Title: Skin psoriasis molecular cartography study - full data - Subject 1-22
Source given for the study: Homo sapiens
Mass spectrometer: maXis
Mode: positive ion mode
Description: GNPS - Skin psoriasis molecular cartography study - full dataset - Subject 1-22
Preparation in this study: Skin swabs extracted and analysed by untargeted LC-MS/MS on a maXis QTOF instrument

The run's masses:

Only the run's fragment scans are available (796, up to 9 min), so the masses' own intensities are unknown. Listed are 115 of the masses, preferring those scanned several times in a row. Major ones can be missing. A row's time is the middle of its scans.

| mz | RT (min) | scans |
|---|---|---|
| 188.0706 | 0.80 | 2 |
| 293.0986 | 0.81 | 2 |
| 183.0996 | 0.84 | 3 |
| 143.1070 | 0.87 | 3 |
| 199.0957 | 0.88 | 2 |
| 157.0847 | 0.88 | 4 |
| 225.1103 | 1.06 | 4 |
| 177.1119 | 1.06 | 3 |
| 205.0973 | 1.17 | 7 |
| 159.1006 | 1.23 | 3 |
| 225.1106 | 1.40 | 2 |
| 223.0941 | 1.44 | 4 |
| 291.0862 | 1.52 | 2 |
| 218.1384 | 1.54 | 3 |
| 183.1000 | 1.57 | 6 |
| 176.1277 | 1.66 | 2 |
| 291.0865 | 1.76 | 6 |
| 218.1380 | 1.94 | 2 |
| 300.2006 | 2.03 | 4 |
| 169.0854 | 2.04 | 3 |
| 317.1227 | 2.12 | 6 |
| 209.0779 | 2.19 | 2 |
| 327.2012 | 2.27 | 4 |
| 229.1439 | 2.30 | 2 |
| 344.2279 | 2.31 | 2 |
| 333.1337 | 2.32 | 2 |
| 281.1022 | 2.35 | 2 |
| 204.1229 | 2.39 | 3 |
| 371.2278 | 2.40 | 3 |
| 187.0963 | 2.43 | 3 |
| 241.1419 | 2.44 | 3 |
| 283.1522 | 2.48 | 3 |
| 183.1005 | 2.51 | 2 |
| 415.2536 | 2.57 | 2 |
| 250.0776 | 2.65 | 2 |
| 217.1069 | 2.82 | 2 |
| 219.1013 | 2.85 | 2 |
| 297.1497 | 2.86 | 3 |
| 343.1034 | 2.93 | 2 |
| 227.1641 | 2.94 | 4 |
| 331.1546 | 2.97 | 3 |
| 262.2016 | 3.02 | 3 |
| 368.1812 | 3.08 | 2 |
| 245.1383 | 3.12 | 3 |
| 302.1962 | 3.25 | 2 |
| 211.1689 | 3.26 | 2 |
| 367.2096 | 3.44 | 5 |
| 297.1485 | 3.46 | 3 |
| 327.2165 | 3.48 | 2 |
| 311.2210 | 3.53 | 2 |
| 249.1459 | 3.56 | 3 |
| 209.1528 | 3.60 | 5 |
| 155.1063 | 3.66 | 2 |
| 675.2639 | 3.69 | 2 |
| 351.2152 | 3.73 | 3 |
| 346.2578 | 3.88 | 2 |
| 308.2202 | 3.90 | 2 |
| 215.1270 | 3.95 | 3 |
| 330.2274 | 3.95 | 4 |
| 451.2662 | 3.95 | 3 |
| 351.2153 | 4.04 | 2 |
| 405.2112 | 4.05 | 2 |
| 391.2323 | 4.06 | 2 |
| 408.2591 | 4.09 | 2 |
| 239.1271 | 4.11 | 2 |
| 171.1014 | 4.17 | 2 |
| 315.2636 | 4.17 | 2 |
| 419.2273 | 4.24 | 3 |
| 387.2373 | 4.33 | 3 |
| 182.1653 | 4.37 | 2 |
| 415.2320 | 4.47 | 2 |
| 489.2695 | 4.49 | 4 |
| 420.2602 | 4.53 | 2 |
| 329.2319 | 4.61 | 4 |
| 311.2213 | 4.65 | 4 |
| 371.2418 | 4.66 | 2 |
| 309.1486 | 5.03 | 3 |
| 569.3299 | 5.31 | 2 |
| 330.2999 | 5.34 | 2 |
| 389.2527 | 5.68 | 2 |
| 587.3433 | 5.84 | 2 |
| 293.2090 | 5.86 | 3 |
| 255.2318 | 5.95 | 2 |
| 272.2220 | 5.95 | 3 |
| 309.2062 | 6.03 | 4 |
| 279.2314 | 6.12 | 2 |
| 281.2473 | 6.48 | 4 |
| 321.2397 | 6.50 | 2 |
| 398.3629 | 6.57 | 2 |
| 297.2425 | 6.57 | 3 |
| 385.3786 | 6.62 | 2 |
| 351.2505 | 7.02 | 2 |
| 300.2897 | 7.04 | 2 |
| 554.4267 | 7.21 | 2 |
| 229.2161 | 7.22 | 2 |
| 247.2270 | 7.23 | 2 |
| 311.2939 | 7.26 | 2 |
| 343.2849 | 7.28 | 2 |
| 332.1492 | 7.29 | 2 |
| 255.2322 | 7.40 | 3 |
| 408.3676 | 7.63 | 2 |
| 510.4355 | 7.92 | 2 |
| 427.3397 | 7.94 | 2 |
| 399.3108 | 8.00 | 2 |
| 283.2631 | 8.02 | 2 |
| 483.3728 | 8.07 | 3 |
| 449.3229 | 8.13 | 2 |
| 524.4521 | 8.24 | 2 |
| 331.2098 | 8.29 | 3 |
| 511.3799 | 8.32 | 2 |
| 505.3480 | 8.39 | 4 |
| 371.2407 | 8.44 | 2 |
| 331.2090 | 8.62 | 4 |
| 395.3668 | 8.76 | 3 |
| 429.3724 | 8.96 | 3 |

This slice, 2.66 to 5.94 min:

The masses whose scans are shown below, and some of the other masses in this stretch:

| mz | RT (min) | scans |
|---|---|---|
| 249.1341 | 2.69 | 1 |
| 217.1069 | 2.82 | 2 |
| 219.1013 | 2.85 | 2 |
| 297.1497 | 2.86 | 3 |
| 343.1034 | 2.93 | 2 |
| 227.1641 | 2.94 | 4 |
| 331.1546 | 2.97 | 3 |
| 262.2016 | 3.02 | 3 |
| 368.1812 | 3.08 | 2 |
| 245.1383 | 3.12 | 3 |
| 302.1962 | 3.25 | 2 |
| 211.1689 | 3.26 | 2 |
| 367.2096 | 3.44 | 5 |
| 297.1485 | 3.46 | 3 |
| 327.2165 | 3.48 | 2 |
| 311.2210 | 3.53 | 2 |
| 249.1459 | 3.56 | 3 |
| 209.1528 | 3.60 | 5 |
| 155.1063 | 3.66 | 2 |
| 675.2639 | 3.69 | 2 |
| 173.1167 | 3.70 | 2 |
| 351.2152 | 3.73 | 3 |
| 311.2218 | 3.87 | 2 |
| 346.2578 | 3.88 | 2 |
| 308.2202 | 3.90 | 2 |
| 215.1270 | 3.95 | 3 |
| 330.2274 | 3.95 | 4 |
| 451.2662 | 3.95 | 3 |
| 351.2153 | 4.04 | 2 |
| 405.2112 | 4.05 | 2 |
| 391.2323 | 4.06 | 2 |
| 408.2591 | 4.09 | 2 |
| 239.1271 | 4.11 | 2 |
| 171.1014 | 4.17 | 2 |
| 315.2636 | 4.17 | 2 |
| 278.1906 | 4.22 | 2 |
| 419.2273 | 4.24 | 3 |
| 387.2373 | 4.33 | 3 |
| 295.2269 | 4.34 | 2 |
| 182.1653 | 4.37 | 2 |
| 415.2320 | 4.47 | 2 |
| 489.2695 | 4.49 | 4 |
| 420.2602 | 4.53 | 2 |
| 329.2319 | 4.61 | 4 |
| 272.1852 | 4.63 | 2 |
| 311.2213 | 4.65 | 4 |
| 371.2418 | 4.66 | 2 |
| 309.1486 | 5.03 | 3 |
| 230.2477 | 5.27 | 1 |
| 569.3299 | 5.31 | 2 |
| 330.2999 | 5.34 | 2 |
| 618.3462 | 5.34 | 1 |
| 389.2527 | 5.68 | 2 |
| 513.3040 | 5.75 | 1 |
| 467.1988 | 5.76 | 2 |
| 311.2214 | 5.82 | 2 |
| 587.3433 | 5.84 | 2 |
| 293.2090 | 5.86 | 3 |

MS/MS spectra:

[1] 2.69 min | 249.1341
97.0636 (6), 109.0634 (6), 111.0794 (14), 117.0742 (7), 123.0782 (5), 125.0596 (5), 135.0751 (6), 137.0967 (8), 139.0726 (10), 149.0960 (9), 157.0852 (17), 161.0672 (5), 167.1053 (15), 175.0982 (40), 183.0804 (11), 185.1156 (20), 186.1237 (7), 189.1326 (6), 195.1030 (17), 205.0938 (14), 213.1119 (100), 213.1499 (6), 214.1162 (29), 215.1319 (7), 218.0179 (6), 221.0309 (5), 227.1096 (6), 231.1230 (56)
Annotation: Best ion formula, uncertain: C11H21O6+. This ion alone may not settle the call. Estimated probability 0.75.
Peak formulas, by exact mass:
- 97.0636 C6H9O+
- 111.0794 C7H11O+
- 125.0596 C7H9O2+
- 137.0967 C9H13O+
- 149.0960 C10H13O+
- 157.0852 C8H13O3+
- 167.1053 C10H15O2+
- 213.1119 C11H17O4+
- 231.1230 C11H19O5+

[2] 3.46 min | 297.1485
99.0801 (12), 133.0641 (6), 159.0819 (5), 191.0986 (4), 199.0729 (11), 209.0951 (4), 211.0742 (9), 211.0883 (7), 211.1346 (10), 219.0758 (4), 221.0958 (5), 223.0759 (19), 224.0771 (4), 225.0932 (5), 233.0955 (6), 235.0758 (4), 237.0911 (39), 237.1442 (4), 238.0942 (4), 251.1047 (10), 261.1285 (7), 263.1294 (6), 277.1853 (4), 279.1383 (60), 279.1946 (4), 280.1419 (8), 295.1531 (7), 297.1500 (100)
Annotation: Best ion formula, uncertain: C19H21O3+. Estimated probability 0.80.
Peak formulas, by exact mass:
- 99.0801 C6H11O+
- 133.0641 C9H9O+
- 209.0951 C15H13O+
- 211.0742 C14H11O2+
- 221.0958 C16H13O+
- 223.0759 C15H11O2+
- 233.0955 C17H13O+
- 235.0758 C16H11O2+
- 237.0911 C16H13O2+
- 251.1047 C17H15O2+
- 261.1285 C19H17O+
- 279.1383 C19H19O2+
- 297.1500 C19H21O3+ precursor

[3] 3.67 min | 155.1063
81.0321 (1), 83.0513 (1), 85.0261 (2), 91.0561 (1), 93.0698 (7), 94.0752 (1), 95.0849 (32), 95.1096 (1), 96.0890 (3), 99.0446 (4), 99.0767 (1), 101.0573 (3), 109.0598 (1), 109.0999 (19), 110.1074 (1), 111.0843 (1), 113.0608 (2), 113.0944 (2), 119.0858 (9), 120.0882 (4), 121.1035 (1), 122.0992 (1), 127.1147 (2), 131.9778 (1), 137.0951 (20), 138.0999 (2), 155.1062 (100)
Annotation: Composition C9H15O2+; not identified further. Estimated probability 1.00. Class: Lactones.
Peak formulas, by exact mass:
- 93.0698 C7H9+
- 95.0849 C7H11+
- 99.0446 C5H7O2+
- 109.0999 C8H13+
- 113.0608 C6H9O2+
- 119.0858 C9H11+
- 137.0951 C9H13O+
- 155.1062 C9H15O2+ precursor

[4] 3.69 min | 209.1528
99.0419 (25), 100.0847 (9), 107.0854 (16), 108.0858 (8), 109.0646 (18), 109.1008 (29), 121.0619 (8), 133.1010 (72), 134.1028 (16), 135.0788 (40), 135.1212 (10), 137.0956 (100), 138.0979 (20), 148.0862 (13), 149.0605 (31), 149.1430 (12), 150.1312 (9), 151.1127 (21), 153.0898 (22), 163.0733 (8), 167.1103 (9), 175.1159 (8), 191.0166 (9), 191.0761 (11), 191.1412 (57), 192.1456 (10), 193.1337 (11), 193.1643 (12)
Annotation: Composition C13H21O2+; not identified further. Estimated probability 0.99.
Peak formulas, by exact mass:
- 107.0854 C8H11+
- 109.0646 C7H9O+
- 109.1008 C8H13+
- 133.1010 C10H13+
- 137.0956 C9H13O+
- 151.1127 C10H15O+
- 153.0898 C9H13O2+
Chance of each structure for C13H20O2 [M+H]+:
- 6% CC1=CC(=O)CC(C)(C)C1C=CC(C)O
- 5% CC(=O)C=CC12OC1(C)CCCC2(C)C
- 89% not listed

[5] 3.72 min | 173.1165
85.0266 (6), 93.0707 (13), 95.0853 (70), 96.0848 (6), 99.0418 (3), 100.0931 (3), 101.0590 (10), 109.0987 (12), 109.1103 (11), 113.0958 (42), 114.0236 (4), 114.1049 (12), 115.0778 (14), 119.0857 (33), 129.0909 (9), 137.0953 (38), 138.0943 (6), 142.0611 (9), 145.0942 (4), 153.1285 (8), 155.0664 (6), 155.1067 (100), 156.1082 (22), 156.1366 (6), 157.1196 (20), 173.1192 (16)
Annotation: Composition C9H17O3+; not identified further. Estimated probability 1.00.
Peak formulas, by exact mass:
- 93.0707 C7H9+
- 95.0853 C7H11+
- 101.0590 C5H9O2+
- 113.0958 C7H13O+
- 119.0857 C9H11+
- 129.0909 C7H13O2+
- 137.0953 C9H13O+
- 155.1067 C9H15O2+

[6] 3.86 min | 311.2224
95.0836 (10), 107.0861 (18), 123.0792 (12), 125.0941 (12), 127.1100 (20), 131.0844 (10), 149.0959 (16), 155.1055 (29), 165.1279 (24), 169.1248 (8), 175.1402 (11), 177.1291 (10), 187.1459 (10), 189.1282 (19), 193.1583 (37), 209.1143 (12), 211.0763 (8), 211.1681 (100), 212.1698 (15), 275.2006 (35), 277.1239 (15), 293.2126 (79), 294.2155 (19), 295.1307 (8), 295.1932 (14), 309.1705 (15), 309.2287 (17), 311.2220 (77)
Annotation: Composition C18H31O4+; not identified further. Estimated probability 0.99.
Peak formulas, by exact mass:
- 107.0861 C8H11+
- 123.0792 C8H11O+
- 131.0844 C10H11+
- 149.0959 C10H13O+
- 155.1055 C9H15O2+
- 165.1279 C11H17O+
- 193.1583 C13H21O+
- 211.1681 C13H23O2+
- 275.2006 C18H27O2+
- 293.2126 C18H29O3+
- 311.2220 C18H31O4+ precursor

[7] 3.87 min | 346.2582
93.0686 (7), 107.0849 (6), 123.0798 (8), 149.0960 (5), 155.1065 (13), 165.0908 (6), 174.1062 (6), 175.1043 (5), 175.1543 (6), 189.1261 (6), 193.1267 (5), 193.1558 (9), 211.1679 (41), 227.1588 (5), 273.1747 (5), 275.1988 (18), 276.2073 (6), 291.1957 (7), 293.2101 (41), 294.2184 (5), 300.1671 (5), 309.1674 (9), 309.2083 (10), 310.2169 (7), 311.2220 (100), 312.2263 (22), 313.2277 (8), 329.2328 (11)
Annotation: Ion C18H36NO5+, likely [M+NH4]+ of C18H32O5; structure open. Estimated probability 0.94.
Peak formulas, by exact mass:
- 93.0686 C7H9+
- 107.0849 C8H11+
- 123.0798 C8H11O+
- 149.0960 C10H13O+
- 155.1065 C9H15O2+
- 165.0908 C10H13O2+
- 189.1261 C13H17O+
- 211.1679 C13H23O2+
- 275.1988 C18H27O2+
- 293.2101 C18H29O3+
- 311.2220 C18H31O4+
- 329.2328 C18H33O5+

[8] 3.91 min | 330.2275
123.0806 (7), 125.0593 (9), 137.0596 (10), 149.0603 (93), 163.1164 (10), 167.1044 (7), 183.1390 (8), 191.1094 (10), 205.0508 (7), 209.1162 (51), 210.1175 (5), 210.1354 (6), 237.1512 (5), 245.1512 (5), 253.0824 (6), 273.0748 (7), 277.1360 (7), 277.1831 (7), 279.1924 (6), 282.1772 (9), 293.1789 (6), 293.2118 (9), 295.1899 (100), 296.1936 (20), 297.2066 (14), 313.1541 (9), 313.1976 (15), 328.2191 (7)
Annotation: Ion C17H32NO5+, likely [M+NH4]+ of C17H28O5; structure open. Estimated probability 0.92.
Peak formulas, by exact mass:
- 123.0806 C8H11O+
- 125.0593 C7H9O2+
- 137.0596 C8H9O2+
- 149.0603 C9H9O2+
- 183.1390 C11H19O2+
- 295.1899 C17H27O4+

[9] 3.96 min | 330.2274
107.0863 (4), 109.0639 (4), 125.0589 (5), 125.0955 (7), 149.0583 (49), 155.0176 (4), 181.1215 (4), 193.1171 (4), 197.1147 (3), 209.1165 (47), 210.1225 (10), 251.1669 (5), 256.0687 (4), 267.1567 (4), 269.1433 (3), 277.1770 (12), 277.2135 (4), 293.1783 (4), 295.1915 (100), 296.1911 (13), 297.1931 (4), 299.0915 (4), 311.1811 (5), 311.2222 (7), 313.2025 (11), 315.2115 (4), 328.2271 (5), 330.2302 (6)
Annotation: Ion C17H32NO5+, likely [M+NH4]+ of C17H28O5; structure open. Estimated probability 0.93.
Peak formulas, by exact mass:
- 107.0863 C8H11+
- 109.0639 C7H9O+
- 125.0589 C7H9O2+
- 125.0955 C8H13O+
- 149.0583 C9H9O2+
- 295.1915 C17H27O4+
- 313.2025 C17H29O5+
- 330.2302 C17H32NO5+ precursor

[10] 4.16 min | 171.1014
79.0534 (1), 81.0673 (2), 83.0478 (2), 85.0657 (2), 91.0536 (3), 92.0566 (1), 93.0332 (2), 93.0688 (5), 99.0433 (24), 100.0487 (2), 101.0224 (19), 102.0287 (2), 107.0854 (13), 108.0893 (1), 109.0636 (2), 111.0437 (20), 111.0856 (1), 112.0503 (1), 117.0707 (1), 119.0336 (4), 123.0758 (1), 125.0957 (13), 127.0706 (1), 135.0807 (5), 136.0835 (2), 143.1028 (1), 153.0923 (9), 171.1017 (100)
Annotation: Composition C9H15O3+; not identified further. Estimated probability 1.00.
Peak formulas, by exact mass:
- 79.0534 C6H7+
- 83.0478 C5H7O+
- 85.0657 C5H9O+
- 91.0536 C7H7+
- 93.0332 C6H5O+
- 93.0688 C7H9+
- 99.0433 C5H7O2+
- 101.0224 C4H5O3+
- 107.0854 C8H11+
- 109.0636 C7H9O+
- 111.0437 C6H7O2+
- 117.0707 C9H9+
- 125.0957 C8H13O+
- 135.0807 C9H11O+
- 171.1017 C9H15O3+ precursor

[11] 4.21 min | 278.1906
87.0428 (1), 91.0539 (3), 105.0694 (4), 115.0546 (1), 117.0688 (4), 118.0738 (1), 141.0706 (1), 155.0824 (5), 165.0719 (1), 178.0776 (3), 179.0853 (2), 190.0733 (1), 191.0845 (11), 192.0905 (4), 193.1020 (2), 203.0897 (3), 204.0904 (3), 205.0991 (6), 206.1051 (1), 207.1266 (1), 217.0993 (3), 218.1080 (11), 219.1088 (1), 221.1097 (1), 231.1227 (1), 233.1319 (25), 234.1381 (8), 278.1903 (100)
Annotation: Composition C20H24N+; not identified further. Estimated probability 1.00. Class: Dibenzocycloheptenes.
Peak formulas, by exact mass:
- 91.0539 C7H7+
- 105.0694 C8H9+
- 115.0546 C9H7+
- 117.0688 C9H9+
- 178.0776 C14H10+•
- 179.0853 C14H11+
- 191.0845 C15H11+
- 193.1020 C15H13+
- 218.1080 C17H14+•
- 233.1319 C18H17+
- 278.1903 C20H24N+ precursor

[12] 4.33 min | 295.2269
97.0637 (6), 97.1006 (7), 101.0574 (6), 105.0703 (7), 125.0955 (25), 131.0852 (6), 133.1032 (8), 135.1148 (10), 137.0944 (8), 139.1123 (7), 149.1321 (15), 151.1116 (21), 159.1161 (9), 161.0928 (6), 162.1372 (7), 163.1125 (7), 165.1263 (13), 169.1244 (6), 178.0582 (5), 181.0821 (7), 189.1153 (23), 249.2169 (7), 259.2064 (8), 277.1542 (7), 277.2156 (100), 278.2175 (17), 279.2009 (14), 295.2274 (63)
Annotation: Composition C18H31O3+; not identified further. Estimated probability 0.99.
Peak formulas, by exact mass:
- 97.0637 C6H9O+
- 97.1006 C7H13+
- 105.0703 C8H9+
- 125.0955 C8H13O+
- 131.0852 C10H11+
- 139.1123 C9H15O+
- 149.1321 C11H17+
- 151.1116 C10H15O+
- 159.1161 C12H15+
- 163.1125 C11H15O+
- 165.1263 C11H17O+
- 259.2064 C18H27O+
- 277.2156 C18H29O2+
- 295.2274 C18H31O3+ precursor

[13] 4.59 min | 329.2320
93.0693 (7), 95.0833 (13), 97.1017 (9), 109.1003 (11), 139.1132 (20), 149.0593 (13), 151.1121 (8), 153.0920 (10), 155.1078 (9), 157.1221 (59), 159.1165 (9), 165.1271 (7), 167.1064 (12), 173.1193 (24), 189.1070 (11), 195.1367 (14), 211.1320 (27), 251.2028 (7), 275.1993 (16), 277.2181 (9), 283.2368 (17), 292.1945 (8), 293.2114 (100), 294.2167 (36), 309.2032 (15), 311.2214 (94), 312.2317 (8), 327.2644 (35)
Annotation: Composition C18H33O5+; not identified further. Estimated probability 0.93.
Peak formulas, by exact mass:
- 93.0693 C7H9+
- 97.1017 C7H13+
- 109.1003 C8H13+
- 149.0593 C9H9O2+
- 151.1121 C10H15O+
- 153.0920 C9H13O2+
- 157.1221 C9H17O2+
- 159.1165 C12H15+
- 165.1271 C11H17O+
- 167.1064 C10H15O2+
- 195.1367 C12H19O2+
- 211.1320 C12H19O3+
- 275.1993 C18H27O2+
- 293.2114 C18H29O3+
- 311.2214 C18H31O4+

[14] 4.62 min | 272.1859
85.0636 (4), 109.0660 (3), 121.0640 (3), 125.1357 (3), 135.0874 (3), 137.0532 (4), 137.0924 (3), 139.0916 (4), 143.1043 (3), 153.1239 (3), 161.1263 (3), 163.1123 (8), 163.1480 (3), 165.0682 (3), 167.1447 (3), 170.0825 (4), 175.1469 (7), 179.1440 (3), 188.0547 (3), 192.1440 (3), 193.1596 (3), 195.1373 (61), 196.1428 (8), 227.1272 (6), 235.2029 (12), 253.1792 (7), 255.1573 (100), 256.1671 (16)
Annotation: Ion C14H26NO4+, likely [M+NH4]+ of C14H22O4; structure open. Estimated probability 0.91.
Peak formulas, by exact mass:
- 163.1123 C11H15O+
- 175.1469 C13H19+
- 195.1373 C12H19O2+
- 227.1272 C12H19O4+
- 255.1573 C14H23O4+

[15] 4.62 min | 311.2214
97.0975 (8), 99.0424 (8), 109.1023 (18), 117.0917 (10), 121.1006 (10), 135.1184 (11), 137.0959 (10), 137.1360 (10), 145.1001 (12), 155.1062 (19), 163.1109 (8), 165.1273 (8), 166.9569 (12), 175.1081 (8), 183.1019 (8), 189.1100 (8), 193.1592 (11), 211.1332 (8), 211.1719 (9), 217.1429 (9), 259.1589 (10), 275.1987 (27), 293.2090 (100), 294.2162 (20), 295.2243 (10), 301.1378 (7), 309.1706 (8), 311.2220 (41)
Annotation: Composition C18H31O4+; not identified further. Estimated probability 0.99.
Peak formulas, by exact mass:
- 109.1023 C8H13+
- 117.0917 C6H13O2+
- 121.1006 C9H13+
- 137.0959 C9H13O+
- 145.1001 C11H13+
- 155.1062 C9H15O2+
- 163.1109 C11H15O+
- 165.1273 C11H17O+
- 183.1019 C10H15O3+
- 193.1592 C13H21O+
- 211.1332 C12H19O3+
- 217.1429 C11H21O4+
- 275.1987 C18H27O2+
- 293.2090 C18H29O3+
- 311.2220 C18H31O4+ precursor

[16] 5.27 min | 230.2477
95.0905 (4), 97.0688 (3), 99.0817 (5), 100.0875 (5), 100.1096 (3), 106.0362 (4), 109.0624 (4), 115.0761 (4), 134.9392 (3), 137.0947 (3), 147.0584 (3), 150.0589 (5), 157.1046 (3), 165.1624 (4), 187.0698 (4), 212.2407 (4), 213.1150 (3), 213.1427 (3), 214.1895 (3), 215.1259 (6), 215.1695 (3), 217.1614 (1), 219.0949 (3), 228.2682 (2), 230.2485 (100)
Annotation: Best ion formula, uncertain: C14H32NO+.

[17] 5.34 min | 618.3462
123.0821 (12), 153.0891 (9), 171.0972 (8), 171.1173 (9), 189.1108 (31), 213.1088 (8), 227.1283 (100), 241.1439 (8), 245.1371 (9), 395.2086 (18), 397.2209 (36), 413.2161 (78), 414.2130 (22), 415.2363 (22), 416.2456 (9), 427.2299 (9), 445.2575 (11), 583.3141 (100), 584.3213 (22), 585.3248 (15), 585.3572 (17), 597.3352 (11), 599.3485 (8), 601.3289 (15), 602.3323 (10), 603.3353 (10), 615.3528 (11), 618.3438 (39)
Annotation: Small ions: 171.1173 C13H15+.

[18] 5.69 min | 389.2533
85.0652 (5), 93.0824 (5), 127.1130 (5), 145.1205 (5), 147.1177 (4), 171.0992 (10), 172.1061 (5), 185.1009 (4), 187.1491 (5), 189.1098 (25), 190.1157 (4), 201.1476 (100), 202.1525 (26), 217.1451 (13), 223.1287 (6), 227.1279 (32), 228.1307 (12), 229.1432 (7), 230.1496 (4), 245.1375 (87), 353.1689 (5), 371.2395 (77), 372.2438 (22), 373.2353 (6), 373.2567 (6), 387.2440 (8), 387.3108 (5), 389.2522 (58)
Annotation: Composition C20H37O7+; not identified further. This ion alone may not settle the call. Estimated probability 0.92.
Peak formulas, by exact mass:
- 85.0652 C5H9O+
- 147.1177 C11H15+
- 187.1491 C14H19+
- 201.1476 C11H21O3+
- 227.1279 C12H19O4+
- 229.1432 C12H21O4+
- 245.1375 C12H21O5+
- 389.2522 C20H37O7+ precursor

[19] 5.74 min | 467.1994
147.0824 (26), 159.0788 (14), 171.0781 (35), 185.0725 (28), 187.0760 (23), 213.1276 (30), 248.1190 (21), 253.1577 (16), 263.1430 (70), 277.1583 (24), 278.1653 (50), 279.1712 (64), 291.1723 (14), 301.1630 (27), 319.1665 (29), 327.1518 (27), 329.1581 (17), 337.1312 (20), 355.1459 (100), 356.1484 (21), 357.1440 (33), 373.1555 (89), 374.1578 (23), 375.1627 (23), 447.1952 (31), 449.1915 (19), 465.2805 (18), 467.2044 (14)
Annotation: C25H32ClFO5, seen as [M+H]+. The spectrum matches Clobetasol propionate, CCC(=O)OC1(C(=O)CCl)C(C)CC2C3CCC4=CC(=O)C=CC4(C)C3(F)C(O)CC21C (MSI level 2). The isomer CCC(=O)OC1(C(=O)CCl)C(C)CC2C3CC=C4CC(=O)C=CC4(C)C3(F)C(O)CC21C fits about as well. Belongs to Lipids and lipid-like molecules > Steroids and steroid derivatives.
Peak formulas, by exact mass:
- 147.0824 C7H12FO2+
- 263.1430 C16H20FO2+
- 279.1712 C14H28ClO3+
- 291.1723 C15H28ClO3+
- 447.1952 C25H32ClO5+
- 449.1915 C25H31ClFO4+
- 467.2044 C25H33ClFO5+ precursor

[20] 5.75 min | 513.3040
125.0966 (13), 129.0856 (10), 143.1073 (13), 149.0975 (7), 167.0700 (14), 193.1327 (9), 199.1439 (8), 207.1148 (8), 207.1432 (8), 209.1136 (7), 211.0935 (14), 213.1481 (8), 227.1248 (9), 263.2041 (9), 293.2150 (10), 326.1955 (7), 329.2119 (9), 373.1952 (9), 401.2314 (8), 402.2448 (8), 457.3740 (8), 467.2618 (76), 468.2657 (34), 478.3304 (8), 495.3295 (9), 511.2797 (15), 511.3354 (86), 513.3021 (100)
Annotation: Losses from the precursor: C2H6O to 467.2618. Small ions: 143.1073 C8H15O2+, 125.0966 C8H13O+.

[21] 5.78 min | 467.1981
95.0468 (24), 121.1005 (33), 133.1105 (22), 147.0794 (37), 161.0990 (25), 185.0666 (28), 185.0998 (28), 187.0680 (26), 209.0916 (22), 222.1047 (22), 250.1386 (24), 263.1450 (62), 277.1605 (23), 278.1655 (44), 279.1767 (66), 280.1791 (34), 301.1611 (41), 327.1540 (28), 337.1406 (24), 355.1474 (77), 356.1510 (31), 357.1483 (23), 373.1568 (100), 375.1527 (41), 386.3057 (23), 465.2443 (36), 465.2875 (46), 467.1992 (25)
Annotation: Tentatively Clobetasol propionate, CCC(=O)OC1(C(=O)CCl)C(C)CC2C3CCC4=CC(=O)C=CC4(C)C3(F)C(O)CC21C (C25H32ClFO5, [M+H]+). Estimated probability 0.69. Class: Steroids and steroid derivatives.
Peak formulas, by exact mass:
- 121.1005 C9H13+
- 147.0794 C10H11O+
- 187.0680 C10H13ClF+
- 263.1450 C16H20FO2+
- 277.1605 C17H22FO2+
- 279.1767 C17H24FO2+
- 301.1611 C19H22FO2+
- 327.1540 C18H25ClFO2+
- 357.1483 C18H26ClO5+
- 467.1992 C25H33ClFO5+ precursor
Chance of each structure for C25H32ClFO5 [M+H]+:
- 69% Clobetasol propionate, CCC(=O)OC1(C(=O)CCl)C(C)CC2C3CCC4=CC(=O)C=CC4(C)C3(F)C(O)CC21C
- 9% CCC(=O)OC1(C(=O)CCl)C(C)CC2C3CC(F)C4=CC(=O)CCC4(C)C34OC4CC21C
- 7% CCC(=O)OC1(C(=O)CCl)C(C)CC2C3CC(F)C4=CC(=O)C=CC4(C)C3C(O)CC21C
- 4% CCC(=O)OC1(C(=O)CCl)C(C)CC2C3CCC4=C(F)C(=O)C=CC4(C)C3C(O)CC21C
- 3% CCC(=O)OC1(C(=O)CCl)C(C)CC2C3C(F)CC4=CC(=O)C=CC4(C)C3C(O)CC21C
- 8% not listed

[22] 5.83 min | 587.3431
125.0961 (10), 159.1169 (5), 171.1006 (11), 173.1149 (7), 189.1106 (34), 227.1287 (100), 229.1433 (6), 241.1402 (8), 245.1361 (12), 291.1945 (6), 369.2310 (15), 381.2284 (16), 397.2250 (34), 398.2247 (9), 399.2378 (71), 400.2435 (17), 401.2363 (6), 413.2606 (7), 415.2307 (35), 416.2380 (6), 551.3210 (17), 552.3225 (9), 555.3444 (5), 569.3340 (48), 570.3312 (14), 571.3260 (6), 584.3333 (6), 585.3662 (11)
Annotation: Best ion formula, uncertain: C30H51O11+.
Peak formulas, by exact mass:
- 125.0961 C8H13O+
- 159.1169 C12H15+
- 171.1006 C9H15O3+
- 189.1106 C9H17O4+
- 227.1287 C12H19O4+
- 229.1433 C12H21O4+
- 291.1945 C18H27O3+
- 381.2284 C21H33O6+
- 399.2378 C21H35O7+
- 401.2363 C17H37O10+
- 415.2307 C21H35O8+
- 551.3210 C30H47O9+
- 569.3340 C30H49O10+

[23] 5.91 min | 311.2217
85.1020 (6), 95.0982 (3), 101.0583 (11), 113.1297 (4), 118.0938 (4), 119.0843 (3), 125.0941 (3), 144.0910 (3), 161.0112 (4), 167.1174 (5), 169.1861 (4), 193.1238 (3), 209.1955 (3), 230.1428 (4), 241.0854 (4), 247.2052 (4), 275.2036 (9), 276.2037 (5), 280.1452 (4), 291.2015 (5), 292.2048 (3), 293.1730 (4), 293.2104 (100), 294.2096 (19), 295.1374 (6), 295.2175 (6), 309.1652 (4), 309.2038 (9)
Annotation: Ion C18H31O4+, likely [M+H]+ of C18H30O4; structure open. Estimated probability 0.93.
Peak formulas, by exact mass:
- 85.1020 C6H13+
- 247.2052 C17H27O+
- 293.2104 C18H29O3+

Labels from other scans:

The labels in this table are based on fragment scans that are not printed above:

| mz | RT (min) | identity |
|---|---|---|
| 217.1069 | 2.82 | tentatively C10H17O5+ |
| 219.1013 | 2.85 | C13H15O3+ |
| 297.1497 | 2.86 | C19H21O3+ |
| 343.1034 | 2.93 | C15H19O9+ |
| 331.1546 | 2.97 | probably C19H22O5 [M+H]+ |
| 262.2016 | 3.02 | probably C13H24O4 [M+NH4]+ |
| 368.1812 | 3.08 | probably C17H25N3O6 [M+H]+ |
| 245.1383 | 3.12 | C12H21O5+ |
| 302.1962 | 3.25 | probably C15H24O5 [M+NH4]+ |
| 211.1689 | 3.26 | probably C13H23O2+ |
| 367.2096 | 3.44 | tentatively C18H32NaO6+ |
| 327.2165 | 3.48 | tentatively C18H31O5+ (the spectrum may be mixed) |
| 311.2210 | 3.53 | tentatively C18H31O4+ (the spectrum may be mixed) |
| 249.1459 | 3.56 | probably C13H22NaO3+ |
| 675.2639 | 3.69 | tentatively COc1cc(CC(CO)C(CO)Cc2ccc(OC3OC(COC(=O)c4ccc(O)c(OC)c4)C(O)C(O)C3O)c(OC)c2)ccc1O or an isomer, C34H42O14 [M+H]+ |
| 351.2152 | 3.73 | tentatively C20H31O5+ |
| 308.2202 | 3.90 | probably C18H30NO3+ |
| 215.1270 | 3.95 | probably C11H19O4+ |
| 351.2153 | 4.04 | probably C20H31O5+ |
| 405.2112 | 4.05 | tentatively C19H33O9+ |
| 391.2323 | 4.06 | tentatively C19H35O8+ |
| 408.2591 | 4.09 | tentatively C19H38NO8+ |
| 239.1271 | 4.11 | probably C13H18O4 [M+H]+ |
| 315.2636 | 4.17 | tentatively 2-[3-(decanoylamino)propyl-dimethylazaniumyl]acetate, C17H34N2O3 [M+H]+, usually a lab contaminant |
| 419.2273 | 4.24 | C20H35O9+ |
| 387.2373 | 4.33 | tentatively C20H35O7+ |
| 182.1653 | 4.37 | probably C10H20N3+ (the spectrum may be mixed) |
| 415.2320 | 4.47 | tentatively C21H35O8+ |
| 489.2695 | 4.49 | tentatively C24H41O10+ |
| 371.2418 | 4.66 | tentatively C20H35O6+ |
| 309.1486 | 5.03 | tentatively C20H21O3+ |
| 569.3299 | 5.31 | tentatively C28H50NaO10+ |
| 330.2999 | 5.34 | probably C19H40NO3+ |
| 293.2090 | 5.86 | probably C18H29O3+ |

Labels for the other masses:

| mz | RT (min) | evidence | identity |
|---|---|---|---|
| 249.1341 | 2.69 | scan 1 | tentatively C11H21O6+ |
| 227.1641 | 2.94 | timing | probably [M+H-H2O]+ of the molecule that gives 262.2016 (C13H24O4) |
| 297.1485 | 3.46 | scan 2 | tentatively C19H21O3+ |
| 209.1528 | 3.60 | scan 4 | C13H21O2+ |
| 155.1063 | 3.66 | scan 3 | C9H15O2+ |
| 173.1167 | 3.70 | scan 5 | C9H17O3+ |
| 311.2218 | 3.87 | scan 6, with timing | probably [M+H-H2O]+ of the molecule that gives 346.2578 (C18H32O5) |
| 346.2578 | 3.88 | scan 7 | probably C18H32O5 [M+NH4]+ |
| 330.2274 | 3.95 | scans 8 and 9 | probably C17H28O5 [M+NH4]+ |
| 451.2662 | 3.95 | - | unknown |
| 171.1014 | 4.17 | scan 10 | C9H15O3+ |
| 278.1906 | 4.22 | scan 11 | C20H24N+ |
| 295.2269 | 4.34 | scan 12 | C18H31O3+ |
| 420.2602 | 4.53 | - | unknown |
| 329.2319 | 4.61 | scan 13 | C18H33O5+ |
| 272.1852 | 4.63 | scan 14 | probably C14H22O4 [M+NH4]+ |
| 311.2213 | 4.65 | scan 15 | C18H31O4+ |
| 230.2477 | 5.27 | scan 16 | tentatively C14H32NO+ |
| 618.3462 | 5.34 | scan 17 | unknown |
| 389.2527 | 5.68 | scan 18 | probably C20H37O7+ |
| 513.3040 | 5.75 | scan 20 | unknown |
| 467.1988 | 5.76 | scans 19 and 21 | putatively Clobetasol propionate or an isomer, C25H32ClFO5 [M+H]+ |
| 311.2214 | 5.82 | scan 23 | probably C18H30O4 [M+H]+ |
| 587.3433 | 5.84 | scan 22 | tentatively C30H51O11+ |

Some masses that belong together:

- At 3.02 min, 2 masses probably come from one molecule, C13H24O4: 262.2016 [M+NH4]+ and 227.1641 [M+H-H2O]+.
- At 3.88 min, 2 masses probably come from one molecule, C18H32O5: 346.2578 [M+NH4]+ and 311.2218 [M+H-H2O]+.